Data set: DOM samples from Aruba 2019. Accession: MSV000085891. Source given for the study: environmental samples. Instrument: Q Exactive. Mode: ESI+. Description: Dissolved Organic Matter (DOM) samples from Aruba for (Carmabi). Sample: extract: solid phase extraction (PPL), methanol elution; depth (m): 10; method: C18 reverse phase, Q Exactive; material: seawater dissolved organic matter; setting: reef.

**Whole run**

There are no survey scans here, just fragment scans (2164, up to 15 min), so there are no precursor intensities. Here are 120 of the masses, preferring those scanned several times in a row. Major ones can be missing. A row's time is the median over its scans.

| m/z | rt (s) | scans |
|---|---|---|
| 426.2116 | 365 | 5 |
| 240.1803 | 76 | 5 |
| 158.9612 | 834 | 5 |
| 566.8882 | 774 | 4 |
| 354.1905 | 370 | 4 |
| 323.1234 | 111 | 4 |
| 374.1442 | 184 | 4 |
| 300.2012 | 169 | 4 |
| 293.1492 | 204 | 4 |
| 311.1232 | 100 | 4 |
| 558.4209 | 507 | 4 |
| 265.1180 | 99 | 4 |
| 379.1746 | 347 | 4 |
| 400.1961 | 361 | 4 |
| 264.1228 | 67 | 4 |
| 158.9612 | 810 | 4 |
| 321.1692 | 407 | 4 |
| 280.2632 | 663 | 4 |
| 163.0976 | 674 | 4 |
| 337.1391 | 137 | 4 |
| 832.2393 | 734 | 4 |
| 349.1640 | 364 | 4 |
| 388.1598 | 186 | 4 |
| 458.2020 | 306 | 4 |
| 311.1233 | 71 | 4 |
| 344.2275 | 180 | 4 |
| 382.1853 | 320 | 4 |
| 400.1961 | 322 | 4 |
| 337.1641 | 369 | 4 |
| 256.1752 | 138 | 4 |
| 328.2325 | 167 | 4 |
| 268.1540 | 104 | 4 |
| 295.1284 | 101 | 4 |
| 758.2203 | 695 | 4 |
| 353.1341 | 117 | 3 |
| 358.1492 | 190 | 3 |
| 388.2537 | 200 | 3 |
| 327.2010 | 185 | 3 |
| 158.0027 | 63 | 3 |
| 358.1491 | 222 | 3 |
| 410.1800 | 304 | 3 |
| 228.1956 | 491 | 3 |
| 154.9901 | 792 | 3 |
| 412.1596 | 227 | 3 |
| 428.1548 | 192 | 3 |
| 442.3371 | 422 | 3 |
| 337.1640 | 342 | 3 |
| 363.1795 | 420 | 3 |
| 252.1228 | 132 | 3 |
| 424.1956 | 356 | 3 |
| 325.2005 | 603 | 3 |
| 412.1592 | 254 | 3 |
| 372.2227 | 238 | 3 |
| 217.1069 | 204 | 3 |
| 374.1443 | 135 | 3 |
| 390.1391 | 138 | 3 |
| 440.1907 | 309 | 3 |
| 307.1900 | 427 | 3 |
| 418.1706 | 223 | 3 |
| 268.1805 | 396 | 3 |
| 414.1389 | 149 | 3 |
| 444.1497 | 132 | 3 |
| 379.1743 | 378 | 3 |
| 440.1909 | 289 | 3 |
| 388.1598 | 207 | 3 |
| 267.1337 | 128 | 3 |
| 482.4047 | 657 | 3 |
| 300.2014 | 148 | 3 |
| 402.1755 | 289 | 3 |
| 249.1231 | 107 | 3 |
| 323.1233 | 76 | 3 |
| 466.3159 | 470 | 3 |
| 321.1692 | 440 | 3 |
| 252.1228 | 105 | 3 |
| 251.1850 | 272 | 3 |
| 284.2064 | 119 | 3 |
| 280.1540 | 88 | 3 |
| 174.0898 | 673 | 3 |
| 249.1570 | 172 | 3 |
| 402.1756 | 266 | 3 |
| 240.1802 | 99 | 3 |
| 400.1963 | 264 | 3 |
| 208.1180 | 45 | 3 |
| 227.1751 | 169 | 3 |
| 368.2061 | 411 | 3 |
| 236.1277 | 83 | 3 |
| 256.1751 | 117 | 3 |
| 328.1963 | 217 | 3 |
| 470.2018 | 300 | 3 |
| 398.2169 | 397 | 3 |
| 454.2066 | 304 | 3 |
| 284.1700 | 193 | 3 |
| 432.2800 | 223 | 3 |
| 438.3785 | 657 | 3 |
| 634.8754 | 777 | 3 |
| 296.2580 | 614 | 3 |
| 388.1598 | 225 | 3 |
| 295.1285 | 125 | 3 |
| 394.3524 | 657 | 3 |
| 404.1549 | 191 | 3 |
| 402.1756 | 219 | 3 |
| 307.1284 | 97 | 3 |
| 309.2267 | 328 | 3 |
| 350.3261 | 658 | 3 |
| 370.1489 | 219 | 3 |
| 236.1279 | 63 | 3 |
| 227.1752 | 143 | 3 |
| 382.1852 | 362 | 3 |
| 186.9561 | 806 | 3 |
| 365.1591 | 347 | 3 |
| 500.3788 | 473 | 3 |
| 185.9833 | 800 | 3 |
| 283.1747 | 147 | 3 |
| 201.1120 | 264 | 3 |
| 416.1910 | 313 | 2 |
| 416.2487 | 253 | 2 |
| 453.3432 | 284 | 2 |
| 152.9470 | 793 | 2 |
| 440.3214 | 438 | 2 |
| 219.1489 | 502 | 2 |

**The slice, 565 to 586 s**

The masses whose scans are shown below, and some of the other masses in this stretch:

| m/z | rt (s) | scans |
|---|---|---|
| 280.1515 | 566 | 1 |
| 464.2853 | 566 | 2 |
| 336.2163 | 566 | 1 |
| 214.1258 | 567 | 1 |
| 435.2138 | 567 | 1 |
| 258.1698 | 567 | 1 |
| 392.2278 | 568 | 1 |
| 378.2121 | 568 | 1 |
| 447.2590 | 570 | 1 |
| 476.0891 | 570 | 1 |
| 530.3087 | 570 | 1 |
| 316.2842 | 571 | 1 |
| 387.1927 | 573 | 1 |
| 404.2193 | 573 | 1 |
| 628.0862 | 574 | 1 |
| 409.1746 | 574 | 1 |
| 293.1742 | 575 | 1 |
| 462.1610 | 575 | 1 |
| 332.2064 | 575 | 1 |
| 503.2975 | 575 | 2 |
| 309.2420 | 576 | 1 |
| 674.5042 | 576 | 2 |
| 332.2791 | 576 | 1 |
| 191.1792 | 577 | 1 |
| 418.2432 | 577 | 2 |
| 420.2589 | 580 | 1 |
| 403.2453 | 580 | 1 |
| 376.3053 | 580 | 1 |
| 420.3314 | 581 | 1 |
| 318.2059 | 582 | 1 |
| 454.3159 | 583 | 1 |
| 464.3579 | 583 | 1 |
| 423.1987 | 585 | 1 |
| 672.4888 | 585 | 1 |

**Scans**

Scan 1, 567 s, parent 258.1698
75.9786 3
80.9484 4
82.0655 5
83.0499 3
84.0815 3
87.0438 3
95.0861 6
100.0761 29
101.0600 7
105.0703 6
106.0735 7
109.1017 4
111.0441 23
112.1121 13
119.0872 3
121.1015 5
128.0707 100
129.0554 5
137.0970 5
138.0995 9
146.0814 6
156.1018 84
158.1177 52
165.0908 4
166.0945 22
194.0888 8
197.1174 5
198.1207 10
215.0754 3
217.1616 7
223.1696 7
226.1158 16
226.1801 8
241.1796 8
C13H24NO4+; most likely C13H23NO4 as [M+H]+. No structure assigned.
Peaks:
  82.0655 C5H8N+
  95.0861 C7H11+
  100.0761 C5H10NO+
  101.0600 C5H9O2+
  105.0703 C8H9+
  109.1017 C8H13+
  111.0441 C6H7O2+
  112.1121 C7H14N+
  121.1015 C9H13+
  128.0707 C6H10NO2+
  129.0554 C6H9O3+
  137.0970 C9H13O+
  146.0814 C6H12NO3+
  156.1018 C8H14NO2+
  158.1177 C8H16NO2+
  165.0908 C10H13O2+
  197.1174 C11H17O3+ loss of C2H7NO

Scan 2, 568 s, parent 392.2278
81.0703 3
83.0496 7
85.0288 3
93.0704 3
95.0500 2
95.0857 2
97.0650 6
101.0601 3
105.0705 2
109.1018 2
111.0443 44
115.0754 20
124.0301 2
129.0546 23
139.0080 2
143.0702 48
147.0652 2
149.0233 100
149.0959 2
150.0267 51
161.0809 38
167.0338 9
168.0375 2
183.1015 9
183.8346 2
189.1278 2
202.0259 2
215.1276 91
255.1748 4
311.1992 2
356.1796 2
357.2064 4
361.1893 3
C18H34NO8+; most likely C18H30O8 as [M+NH4]+. No structure assigned.
Ranked candidates for C18H30O8 [M+NH4]+:
  COC(=O)CCCCC(=O)OCCCCOC(=O)CCCCC(=O)OC (0.23)
  none of these (0.77)
Peaks:
  83.0496 C5H7O+
  97.0650 C6H9O+
  111.0443 C6H7O2+
  115.0754 C6H11O2+
  129.0546 C6H9O3+
  143.0702 C7H11O3+
  149.0233 C8H5O3+
  161.0809 C7H13O4+
  167.0338 C8H7O4+
  183.1015 C10H15O3+
  215.1276 C11H19O4+

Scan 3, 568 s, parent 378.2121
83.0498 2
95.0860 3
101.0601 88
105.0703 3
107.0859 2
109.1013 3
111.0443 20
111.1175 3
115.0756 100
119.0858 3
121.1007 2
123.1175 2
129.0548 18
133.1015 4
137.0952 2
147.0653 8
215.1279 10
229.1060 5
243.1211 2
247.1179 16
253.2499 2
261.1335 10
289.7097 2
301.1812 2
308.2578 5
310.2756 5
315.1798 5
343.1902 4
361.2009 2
Ion formula probably C17H32NO8+.
Peaks:
  101.0601 C5H9O2+
  111.0443 C6H7O2+
  115.0756 C6H11O2+
  129.0548 C6H9O3+
  147.0653 C6H11O4+
  215.1279 C11H19O4+
  247.1179 C11H19O6+
  261.1335 C12H21O6+
  315.1798 C16H27O6+ loss of CH5NO2

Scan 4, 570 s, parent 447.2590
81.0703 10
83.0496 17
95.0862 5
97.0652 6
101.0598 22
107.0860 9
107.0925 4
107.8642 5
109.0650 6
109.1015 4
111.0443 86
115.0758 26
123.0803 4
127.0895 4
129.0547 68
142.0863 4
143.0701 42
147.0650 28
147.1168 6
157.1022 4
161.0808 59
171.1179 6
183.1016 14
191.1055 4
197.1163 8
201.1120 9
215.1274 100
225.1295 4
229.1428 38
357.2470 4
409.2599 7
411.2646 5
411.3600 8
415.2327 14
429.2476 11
C22H39O9+; most likely C22H38O9 as [M+H]+. No structure assigned.
Peaks:
  81.0703 C6H9+
  83.0496 C5H7O+
  95.0862 C7H11+
  97.0652 C6H9O+
  101.0598 C5H9O2+
  107.0860 C8H11+
  109.0650 C7H9O+
  109.1015 C8H13+
  111.0443 C6H7O2+
  115.0758 C6H11O2+
  129.0547 C6H9O3+
  143.0701 C7H11O3+
  147.0650 C6H11O4+
  147.1168 C11H15+
  157.1022 C12H13+
  161.0808 C7H13O4+
  171.1179 C13H15+
  183.1016 C10H15O3+
  201.1120 C10H17O4+
  215.1274 C11H19O4+
  229.1428 C12H21O4+
  415.2327 C21H35O8+ loss of CH4O

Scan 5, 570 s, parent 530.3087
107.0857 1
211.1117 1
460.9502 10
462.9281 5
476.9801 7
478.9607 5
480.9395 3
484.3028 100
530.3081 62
Ion formula probably C28H45NNaO7+.
Peaks:
  484.3028 C27H43NNaO5+ loss of CH2O2
  530.3081 C28H45NNaO7+ precursor

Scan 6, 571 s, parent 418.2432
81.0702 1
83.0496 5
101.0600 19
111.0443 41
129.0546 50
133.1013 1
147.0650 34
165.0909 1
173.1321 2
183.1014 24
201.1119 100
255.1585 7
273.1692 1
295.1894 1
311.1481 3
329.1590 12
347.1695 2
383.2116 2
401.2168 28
Level 3: C20H32O8 | [M+NH4]+ | (AA-BD)2 cylic or isomer | O=C1CCCCC(=O)OCCCCOC(=O)CCCCC(=O)OCCCCO1.
Peaks:
  83.0496 C5H7O+
  101.0600 C5H9O2+
  111.0443 C6H7O2+
  129.0546 C6H9O3+
  147.0650 C6H11O4+
  183.1014 C10H15O3+
  201.1119 C10H17O4+
  255.1585 C14H23O4+
  401.2168 C20H33O8+ loss of NH3

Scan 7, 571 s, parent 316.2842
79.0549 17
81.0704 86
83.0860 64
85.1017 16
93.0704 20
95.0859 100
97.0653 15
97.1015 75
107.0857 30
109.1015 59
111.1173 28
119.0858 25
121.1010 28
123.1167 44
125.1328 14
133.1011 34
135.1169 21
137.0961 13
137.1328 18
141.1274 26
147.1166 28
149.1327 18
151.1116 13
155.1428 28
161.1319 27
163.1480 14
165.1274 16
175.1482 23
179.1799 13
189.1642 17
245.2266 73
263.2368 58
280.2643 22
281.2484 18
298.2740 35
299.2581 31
The ion is C18H38NO3+.
Peaks:
  79.0549 C6H7+
  81.0704 C6H9+
  83.0860 C6H11+
  85.1017 C6H13+
  93.0704 C7H9+
  95.0859 C7H11+
  97.0653 C6H9O+
  97.1015 C7H13+
  107.0857 C8H11+
  109.1015 C8H13+
  111.1173 C8H15+
  119.0858 C9H11+
  121.1010 C9H13+
  123.1167 C9H15+
  125.1328 C9H17+
  133.1011 C10H13+
  135.1169 C10H15+
  137.0961 C9H13O+
  137.1328 C10H17+
  141.1274 C9H17O+
  147.1166 C11H15+
  149.1327 C11H17+
  151.1116 C10H15O+
  155.1428 C10H19O+
  161.1319 C12H17+
  163.1480 C12H19+
  165.1274 C11H17O+
  245.2266 C18H29+
  263.2368 C18H31O+ loss of 2 H2O + NH3
  280.2643 C18H34NO+ loss of 2 H2O
  281.2484 C18H33O2+ loss of H2O + NH3
  298.2740 C18H36NO2+ loss of H2O
  299.2581 C18H35O3+ loss of NH3

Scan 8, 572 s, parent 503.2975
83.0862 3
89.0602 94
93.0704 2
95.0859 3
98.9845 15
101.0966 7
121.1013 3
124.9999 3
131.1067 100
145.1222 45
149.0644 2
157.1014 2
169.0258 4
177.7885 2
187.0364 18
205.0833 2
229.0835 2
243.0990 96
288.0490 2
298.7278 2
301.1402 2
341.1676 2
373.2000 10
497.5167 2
C22H48O10P+; most likely C22H47O10P as [M+H]+. No structure assigned.
Ranked candidates for C22H47O10P [M+H]+:
  CCCCOCCOCCOP(=O)(OCCOCCOCCC)OCCOCCOCCC (in silico) (0.22)
  none of these (0.78)
Peaks:
  89.0602 C4H9O2+
  98.9845 H4O4P+
  101.0966 C6H13O+
  131.1067 C7H15O2+
  145.1222 C8H17O2+
  169.0258 C4H10O5P+
  187.0364 C4H12O6P+
  243.0990 C8H20O6P+
  373.2000 C15H34O8P+

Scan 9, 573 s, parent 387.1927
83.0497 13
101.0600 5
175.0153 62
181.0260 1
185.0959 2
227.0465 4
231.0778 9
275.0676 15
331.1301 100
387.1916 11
Ion formula probably C21H27N2O5+.
Peaks:
  83.0497 C5H7O+
  101.0600 C5H9O2+
  275.0676 C13H11N2O5+
  331.1301 C17H19N2O5+ loss of C4H8
  387.1916 C21H27N2O5+ precursor

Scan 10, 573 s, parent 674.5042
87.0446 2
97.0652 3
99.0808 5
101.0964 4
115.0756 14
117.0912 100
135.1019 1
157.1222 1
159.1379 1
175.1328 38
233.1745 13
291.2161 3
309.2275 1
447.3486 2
[M+NH4]+ of C33H68O12, probably PPG (11), CC(O)COC(C)COC(C)COC(C)COC(C)COC(C)COC(C)COC(C)COC(C)COC(C)COC(C)CO. Class: Organooxygen compounds.
Ranked candidates for C33H68O12 [M+NH4]+:
  PPG (11), CC(O)COC(C)COC(C)COC(C)COC(C)COC(C)COC(C)COC(C)COC(C)COC(C)COC(C)CO (0.71)
  none of these (0.29)
Peaks:
  99.0808 C6H11O+
  115.0756 C6H11O2+
  117.0912 C6H13O2+
  175.1328 C9H19O3+
  233.1745 C12H25O4+

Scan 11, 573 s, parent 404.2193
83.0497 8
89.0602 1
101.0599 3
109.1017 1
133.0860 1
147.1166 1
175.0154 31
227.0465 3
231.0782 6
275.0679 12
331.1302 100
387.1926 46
Likely metal adduct ion.

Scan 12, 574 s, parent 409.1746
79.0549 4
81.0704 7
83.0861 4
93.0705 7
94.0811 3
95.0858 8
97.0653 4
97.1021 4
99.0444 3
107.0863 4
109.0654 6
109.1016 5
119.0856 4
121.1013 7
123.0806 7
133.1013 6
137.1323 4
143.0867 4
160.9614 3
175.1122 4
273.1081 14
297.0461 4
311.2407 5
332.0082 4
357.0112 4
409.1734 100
Ion formula probably C21H31KNaO4+. Another ion of the same compound would help confirm this.
Peaks:
  79.0549 C6H7+
  81.0704 C6H9+
  83.0861 C6H11+
  93.0705 C7H9+
  95.0858 C7H11+
  97.0653 C6H9O+
  97.1021 C7H13+
  99.0444 C5H7O2+
  107.0863 C8H11+
  109.0654 C7H9O+
  109.1016 C8H13+
  119.0856 C9H11+
  121.1013 C9H13+
  123.0806 C8H11O+
  133.1013 C10H13+
  137.1323 C10H17+
  143.0867 C11H11+
  175.1122 C12H15O+
  409.1734 C21H31KNaO4+ precursor

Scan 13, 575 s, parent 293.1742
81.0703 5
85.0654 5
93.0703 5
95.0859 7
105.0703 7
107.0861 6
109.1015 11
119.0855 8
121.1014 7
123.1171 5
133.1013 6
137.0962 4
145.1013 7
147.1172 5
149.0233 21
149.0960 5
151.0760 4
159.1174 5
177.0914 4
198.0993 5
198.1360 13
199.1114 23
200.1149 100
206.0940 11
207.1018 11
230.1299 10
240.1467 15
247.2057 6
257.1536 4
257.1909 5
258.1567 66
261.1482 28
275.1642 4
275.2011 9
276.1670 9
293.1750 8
Ion formula probably C17H25O4+. Some main peaks are unassigned, so the spectrum may be mixed.

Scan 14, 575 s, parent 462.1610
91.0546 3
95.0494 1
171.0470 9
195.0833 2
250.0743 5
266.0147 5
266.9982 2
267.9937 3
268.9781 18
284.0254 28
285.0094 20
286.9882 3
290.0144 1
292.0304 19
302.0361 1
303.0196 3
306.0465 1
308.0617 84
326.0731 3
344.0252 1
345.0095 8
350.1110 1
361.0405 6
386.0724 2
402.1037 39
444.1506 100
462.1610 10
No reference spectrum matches. Tentative formulas, best first: C19H28NO12+, score 0.86. Under C19H28NO12+: fragment formulas: 444.1506 C19H26NO11+, 402.1037 C16H20NO11+, 361.0405 C13H13O12+, 308.0617 C10H14NO10+, 292.0304 C9H10NO10+, 285.0094 C7H9O12+, 284.0254 C7H10NO11+, 266.0147 C7H8NO10+. Neutral losses: H2O to 444.1506.

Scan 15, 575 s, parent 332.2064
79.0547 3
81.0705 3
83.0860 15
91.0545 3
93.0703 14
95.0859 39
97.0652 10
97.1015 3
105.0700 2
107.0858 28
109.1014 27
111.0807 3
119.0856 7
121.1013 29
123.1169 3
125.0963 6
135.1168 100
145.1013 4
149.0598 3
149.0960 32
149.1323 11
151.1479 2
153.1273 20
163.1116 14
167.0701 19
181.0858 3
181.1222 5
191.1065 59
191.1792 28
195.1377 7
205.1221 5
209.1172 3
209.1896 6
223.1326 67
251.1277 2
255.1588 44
C16H30NO6+; most likely C16H26O6 as [M+NH4]+. No structure assigned.
Peaks:
  83.0860 C6H11+
  93.0703 C7H9+
  95.0859 C7H11+
  97.0652 C6H9O+
  107.0858 C8H11+
  109.1014 C8H13+
  119.0856 C9H11+
  121.1013 C9H13+
  125.0963 C8H13O+
  135.1168 C10H15+
  145.1013 C11H13+
  149.0960 C10H13O+
  149.1323 C11H17+
  153.1273 C10H17O+
  163.1116 C11H15O+
  167.0701 C9H11O3+
  181.1222 C11H17O2+
  191.1792 C14H23+
  195.1377 C12H19O2+
  205.1221 C13H17O2+
  209.1896 C14H25O+
  223.1326 C13H19O3+
  255.1588 C14H23O4+ loss of C2H7NO2

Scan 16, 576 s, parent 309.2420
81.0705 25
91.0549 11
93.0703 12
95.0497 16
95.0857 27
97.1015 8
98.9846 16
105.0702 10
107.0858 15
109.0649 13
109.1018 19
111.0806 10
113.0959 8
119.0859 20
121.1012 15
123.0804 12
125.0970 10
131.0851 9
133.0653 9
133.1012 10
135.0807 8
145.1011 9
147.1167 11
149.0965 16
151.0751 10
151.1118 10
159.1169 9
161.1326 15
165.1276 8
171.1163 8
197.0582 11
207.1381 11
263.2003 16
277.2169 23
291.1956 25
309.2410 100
The ion is C19H33O3+.
Peaks:
  81.0705 C6H9+
  91.0549 C7H7+
  93.0703 C7H9+
  95.0497 C6H7O+
  95.0857 C7H11+
  97.1015 C7H13+
  105.0702 C8H9+
  107.0858 C8H11+
  109.0649 C7H9O+
  109.1018 C8H13+
  111.0806 C7H11O+
  113.0959 C7H13O+
  119.0859 C9H11+
  121.1012 C9H13+
  123.0804 C8H11O+
  125.0970 C8H13O+
  131.0851 C10H11+
  133.0653 C9H9O+
  133.1012 C10H13+
  135.0807 C9H11O+
  145.1011 C11H13+
  147.1167 C11H15+
  149.0965 C10H13O+
  151.0751 C9H11O2+
  151.1118 C10H15O+
  159.1169 C12H15+
  161.1326 C12H17+
  165.1276 C11H17O+
  207.1381 C13H19O2+
  263.2003 C17H27O2+ loss of C2H6O
  277.2169 C18H29O2+ loss of CH4O
  309.2410 C19H33O3+ precursor

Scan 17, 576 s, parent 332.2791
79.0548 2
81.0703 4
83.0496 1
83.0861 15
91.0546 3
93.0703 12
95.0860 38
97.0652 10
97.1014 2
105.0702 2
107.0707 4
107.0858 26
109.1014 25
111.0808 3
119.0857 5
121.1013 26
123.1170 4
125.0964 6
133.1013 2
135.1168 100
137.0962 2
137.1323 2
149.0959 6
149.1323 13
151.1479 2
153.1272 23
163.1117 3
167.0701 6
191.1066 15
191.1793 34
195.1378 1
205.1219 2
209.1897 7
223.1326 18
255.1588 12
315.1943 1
C18H38NO4+; most likely C18H34O4 as [M+NH4]+. No structure assigned.
Ranked candidates for C18H34O4 [M+NH4]+:
  CC(C)CC(C)(C#CC(C)(CC(C)C)OCCO)OCCO (0.29)
  none of these (0.71)
Peaks:
  83.0861 C6H11+
  93.0703 C7H9+
  95.0860 C7H11+
  97.0652 C6H9O+
  107.0858 C8H11+
  109.1014 C8H13+
  119.0857 C9H11+
  121.1013 C9H13+
  125.0964 C8H13O+
  135.1168 C10H15+
  149.0959 C10H13O+
  149.1323 C11H17+
  153.1272 C10H17O+

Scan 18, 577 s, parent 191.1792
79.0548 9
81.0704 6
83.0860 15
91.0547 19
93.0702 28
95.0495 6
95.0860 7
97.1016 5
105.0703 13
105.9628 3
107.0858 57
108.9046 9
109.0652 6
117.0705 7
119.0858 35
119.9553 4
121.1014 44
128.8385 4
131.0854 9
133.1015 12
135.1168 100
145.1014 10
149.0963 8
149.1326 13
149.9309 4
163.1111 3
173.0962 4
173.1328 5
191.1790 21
The ion is C14H23+. May be an in-source fragment.
Peaks:
  79.0548 C6H7+
  81.0704 C6H9+
  83.0860 C6H11+
  91.0547 C7H7+
  93.0702 C7H9+ loss of C7H14
  95.0860 C7H11+ loss of C7H12
  97.1016 C7H13+ loss of C7H10
  105.0703 C8H9+ loss of C6H14
  107.0858 C8H11+ loss of C6H12
  119.0858 C9H11+ loss of C5H12
  121.1014 C9H13+ loss of C5H10
  133.1015 C10H13+ loss of C4H10
  135.1168 C10H15+ loss of C4H8
  149.1326 C11H17+ loss of C3H6
  191.1790 C14H23+ precursor

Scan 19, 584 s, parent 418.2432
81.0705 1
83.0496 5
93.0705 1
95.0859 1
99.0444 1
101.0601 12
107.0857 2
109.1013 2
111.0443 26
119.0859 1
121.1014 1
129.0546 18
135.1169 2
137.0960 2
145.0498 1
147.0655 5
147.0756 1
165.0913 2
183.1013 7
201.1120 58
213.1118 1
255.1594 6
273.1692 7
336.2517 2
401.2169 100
The ion is C20H36NO8+.
Peaks:
  83.0496 C5H7O+
  101.0601 C5H9O2+
  111.0443 C6H7O2+
  129.0546 C6H9O3+
  147.0655 C6H11O4+
  183.1013 C10H15O3+
  201.1120 C10H17O4+
  255.1594 C14H23O4+
  273.1692 C14H25O5+
  401.2169 C20H33O8+ loss of NH3

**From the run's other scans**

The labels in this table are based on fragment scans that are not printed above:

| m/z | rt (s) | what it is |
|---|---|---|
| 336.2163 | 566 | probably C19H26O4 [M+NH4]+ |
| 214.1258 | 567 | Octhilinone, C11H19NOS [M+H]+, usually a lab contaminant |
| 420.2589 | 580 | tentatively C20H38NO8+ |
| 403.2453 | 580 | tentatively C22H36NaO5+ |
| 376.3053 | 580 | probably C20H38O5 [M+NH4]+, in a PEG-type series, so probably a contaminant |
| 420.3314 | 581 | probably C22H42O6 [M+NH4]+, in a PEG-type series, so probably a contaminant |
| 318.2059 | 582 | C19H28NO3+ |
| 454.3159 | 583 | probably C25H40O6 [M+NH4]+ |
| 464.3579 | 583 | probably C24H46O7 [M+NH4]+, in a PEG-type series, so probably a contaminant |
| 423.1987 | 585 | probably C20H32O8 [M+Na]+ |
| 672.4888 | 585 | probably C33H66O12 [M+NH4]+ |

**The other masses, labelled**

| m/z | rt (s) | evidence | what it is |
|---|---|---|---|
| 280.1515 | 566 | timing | probably [M+Na]+ of the molecule that gives 258.1698 (C13H23NO4) |
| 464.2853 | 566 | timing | probably [M+NH4]+ of the molecule that gives 447.2590 (C22H38O9) |
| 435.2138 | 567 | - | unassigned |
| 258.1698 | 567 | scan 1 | probably C13H23NO4 [M+H]+ |
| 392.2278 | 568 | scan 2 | probably C18H30O8 [M+NH4]+ |
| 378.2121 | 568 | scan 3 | tentatively C17H32NO8+ |
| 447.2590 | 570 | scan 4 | probably C22H38O9 [M+H]+ |
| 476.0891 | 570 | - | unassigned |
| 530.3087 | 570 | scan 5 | tentatively C28H45NNaO7+ |
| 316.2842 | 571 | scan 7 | C18H38NO3+ |
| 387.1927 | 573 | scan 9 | tentatively C21H27N2O5+ |
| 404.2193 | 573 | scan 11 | probably a metal adduct ion |
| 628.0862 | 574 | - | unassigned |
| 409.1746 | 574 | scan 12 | tentatively C21H31KNaO4+ |
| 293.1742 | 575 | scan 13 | tentatively C17H25O4+ (the spectrum may be mixed) |
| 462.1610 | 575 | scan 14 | unassigned |
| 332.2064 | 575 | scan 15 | probably C16H26O6 [M+NH4]+ |
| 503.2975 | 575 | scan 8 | probably C22H47O10P [M+H]+ |
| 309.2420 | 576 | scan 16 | C19H33O3+ |
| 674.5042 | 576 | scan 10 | likely PPG (11), C33H68O12 [M+NH4]+, usually a lab contaminant |
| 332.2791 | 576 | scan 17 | probably C18H34O4 [M+NH4]+, in a PEG-type series, so probably a contaminant |
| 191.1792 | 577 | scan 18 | C14H23+ |
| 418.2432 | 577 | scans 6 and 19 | tentatively (AA-BD)2 cylic or an isomer, C20H32O8 [M+NH4]+, usually a lab contaminant |

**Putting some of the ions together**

- At 567 s, 2 masses probably come from one molecule, C13H23NO4: 258.1698 [M+H]+ and 280.1515 [M+Na]+.
- At 570 s, 2 masses probably come from one molecule, C22H38O9: 447.2590 [M+H]+ and 464.2853 [M+NH4]+.